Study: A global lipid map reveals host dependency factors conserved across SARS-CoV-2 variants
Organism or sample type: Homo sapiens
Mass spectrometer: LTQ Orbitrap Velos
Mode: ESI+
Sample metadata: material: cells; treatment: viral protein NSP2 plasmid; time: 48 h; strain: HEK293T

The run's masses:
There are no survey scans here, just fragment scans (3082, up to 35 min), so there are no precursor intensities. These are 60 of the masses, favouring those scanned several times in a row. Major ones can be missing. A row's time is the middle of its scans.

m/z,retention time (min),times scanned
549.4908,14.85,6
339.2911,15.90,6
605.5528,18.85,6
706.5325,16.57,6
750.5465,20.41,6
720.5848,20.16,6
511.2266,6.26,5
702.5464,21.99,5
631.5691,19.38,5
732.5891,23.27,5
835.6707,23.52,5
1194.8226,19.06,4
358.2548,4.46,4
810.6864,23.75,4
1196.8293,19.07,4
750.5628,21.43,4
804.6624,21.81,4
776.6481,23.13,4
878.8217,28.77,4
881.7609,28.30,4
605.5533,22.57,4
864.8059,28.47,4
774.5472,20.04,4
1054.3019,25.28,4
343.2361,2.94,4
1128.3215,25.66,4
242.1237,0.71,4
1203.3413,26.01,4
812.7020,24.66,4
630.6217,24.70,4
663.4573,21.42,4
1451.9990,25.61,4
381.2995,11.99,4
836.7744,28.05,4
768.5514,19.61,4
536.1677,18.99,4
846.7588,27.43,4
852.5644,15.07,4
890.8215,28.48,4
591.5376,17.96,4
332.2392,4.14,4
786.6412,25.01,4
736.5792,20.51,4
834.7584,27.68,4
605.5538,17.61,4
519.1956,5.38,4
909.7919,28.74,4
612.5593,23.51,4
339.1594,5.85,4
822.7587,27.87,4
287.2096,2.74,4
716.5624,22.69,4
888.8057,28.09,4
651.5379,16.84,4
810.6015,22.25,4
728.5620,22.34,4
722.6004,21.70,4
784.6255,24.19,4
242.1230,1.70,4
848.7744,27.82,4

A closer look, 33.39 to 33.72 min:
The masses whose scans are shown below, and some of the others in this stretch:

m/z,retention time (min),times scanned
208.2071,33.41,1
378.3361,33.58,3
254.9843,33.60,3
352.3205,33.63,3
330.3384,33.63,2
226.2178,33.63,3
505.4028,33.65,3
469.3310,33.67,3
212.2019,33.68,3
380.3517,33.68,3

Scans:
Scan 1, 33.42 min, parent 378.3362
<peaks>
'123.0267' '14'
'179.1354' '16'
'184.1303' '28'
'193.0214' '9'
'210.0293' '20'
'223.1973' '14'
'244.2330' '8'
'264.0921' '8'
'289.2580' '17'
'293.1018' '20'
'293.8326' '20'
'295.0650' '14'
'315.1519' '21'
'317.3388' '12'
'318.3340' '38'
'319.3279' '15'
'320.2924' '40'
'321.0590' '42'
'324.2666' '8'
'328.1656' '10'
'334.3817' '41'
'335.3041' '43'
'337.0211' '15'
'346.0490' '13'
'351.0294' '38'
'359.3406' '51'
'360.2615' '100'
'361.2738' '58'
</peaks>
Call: Ion formula C22H45NNaO2+; adduct and structure open. Another ion of the same compound would help confirm this.

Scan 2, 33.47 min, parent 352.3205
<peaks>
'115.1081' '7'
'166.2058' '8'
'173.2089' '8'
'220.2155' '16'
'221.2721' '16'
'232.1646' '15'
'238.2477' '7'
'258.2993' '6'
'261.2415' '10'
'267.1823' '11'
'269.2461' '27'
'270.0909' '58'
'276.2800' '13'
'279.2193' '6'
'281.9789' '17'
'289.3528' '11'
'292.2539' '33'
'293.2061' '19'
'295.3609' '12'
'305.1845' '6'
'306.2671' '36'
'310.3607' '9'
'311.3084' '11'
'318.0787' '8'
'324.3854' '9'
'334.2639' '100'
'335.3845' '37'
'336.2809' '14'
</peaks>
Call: Tentative composition C20H43NNaO2+. Another ion of the same compound would help confirm this. Much of the strong signal is not assigned to this ion.

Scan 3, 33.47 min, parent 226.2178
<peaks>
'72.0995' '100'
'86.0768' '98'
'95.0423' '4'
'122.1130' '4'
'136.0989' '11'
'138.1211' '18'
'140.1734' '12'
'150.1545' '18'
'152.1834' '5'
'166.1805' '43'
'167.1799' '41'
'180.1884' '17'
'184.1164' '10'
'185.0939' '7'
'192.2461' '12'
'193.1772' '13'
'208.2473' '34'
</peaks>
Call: Tentative composition C14H28NO+. A better scan would help confirm this. Much of the strong signal is not assigned to this ion.

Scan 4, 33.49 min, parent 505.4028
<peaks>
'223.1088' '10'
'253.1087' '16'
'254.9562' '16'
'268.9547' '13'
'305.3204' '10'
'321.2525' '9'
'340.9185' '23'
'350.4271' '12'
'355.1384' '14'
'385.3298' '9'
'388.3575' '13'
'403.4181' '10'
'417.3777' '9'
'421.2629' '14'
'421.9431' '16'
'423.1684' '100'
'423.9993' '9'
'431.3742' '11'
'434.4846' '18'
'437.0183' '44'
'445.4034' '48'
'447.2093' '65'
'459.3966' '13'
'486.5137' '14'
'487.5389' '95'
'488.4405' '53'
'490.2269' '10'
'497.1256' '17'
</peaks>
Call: Neutral losses: CH2O2 to 459.3966. Tentative composition C30H53N2O4+. A better scan would help confirm this. Much of the strong signal is not assigned to this ion.

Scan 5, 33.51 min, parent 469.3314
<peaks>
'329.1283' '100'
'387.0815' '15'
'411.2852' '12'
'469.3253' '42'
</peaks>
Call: Tentative composition C28H46NaO4+. A better scan would help confirm this. Much of the strong signal is not assigned to this ion.

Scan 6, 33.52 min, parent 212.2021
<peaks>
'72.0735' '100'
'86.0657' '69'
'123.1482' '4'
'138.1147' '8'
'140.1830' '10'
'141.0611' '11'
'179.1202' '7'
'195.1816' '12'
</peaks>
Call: Tentative composition C13H26NO+. Much of the strong signal is not assigned to this ion.

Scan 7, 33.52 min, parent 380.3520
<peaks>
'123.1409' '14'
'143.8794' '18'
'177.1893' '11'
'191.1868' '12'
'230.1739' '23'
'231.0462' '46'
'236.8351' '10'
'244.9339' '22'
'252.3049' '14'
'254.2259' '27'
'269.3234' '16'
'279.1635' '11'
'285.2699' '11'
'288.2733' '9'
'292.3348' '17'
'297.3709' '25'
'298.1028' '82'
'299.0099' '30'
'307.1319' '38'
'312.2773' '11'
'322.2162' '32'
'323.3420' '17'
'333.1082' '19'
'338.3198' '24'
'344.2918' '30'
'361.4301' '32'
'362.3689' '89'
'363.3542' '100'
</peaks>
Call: Tentative composition C22H47NNaO2+. Another ion of the same compound would help confirm this. Much of the strong signal is not assigned to this ion.

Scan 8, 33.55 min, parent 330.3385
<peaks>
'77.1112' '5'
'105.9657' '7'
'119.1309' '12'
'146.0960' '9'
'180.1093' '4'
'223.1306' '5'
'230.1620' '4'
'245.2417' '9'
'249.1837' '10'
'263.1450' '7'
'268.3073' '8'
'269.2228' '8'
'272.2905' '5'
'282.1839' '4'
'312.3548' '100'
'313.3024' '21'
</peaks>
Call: Tentative composition C20H44NO2+. Much of the strong signal is not assigned to this ion.

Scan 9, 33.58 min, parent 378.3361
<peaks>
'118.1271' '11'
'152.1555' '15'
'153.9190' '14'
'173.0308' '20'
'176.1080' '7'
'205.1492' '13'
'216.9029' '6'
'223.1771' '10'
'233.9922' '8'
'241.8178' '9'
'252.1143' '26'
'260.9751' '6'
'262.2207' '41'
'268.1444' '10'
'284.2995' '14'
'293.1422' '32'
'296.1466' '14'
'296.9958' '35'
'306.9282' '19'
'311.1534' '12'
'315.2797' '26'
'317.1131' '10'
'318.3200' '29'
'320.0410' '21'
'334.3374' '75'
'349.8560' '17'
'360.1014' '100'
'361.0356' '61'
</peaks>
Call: Ion formula C22H45NNaO2+; adduct and structure open. Another ion of the same compound would help confirm this. Much of the strong signal is not assigned to this ion.

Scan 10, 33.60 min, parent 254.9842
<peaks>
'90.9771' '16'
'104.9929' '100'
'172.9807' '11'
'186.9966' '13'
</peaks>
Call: Probably not a sample metabolite as such: salt cluster ion, C5H7O6Na4+.

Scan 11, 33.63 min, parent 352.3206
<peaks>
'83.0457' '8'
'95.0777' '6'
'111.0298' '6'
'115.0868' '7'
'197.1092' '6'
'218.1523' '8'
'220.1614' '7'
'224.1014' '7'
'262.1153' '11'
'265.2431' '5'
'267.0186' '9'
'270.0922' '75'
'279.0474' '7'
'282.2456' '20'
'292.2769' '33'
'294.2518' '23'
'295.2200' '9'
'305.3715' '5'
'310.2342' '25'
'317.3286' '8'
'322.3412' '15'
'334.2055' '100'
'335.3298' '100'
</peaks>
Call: Tentative composition C20H43NNaO2+. Another ion of the same compound would help confirm this. Much of the strong signal is not assigned to this ion.

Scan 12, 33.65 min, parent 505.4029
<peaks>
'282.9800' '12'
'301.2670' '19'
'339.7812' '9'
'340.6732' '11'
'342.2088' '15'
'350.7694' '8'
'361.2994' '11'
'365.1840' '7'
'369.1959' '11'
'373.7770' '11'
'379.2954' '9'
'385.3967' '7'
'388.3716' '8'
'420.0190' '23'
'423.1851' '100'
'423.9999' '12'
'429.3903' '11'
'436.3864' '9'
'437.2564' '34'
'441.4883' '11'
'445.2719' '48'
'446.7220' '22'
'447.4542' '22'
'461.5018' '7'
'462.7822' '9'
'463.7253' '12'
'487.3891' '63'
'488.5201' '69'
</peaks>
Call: Tentative composition C30H53N2O4+. A better scan would help confirm this. Much of the strong signal is not assigned to this ion.

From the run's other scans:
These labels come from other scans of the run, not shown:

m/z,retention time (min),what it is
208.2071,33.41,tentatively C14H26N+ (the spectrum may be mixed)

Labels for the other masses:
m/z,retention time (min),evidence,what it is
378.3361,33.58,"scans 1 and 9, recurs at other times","probably C22H45NNaO2+ (perhaps background, or a peak's tail)"
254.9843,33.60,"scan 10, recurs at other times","probably a salt cluster ion (perhaps background, or a peak's tail)"
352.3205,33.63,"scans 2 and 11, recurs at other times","tentatively C20H43NNaO2+ (the spectrum may be mixed) (perhaps background, or a peak's tail)"
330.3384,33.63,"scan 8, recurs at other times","tentatively C20H44NO2+ (the spectrum may be mixed) (perhaps background, or a peak's tail)"
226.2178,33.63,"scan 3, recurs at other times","tentatively C14H28NO+ (the spectrum may be mixed) (perhaps background, or a peak's tail)"
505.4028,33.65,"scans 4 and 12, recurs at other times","tentatively C30H53N2O4+ (the spectrum may be mixed) (perhaps background, or a peak's tail)"
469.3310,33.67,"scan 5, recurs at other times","tentatively C28H46NaO4+ (the spectrum may be mixed) (perhaps background, or a peak's tail)"
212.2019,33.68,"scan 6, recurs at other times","tentatively C13H26NO+ (the spectrum may be mixed) (perhaps background, or a peak's tail)"
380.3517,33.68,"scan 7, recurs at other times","tentatively C22H47NNaO2+ (the spectrum may be mixed) (perhaps background, or a peak's tail)"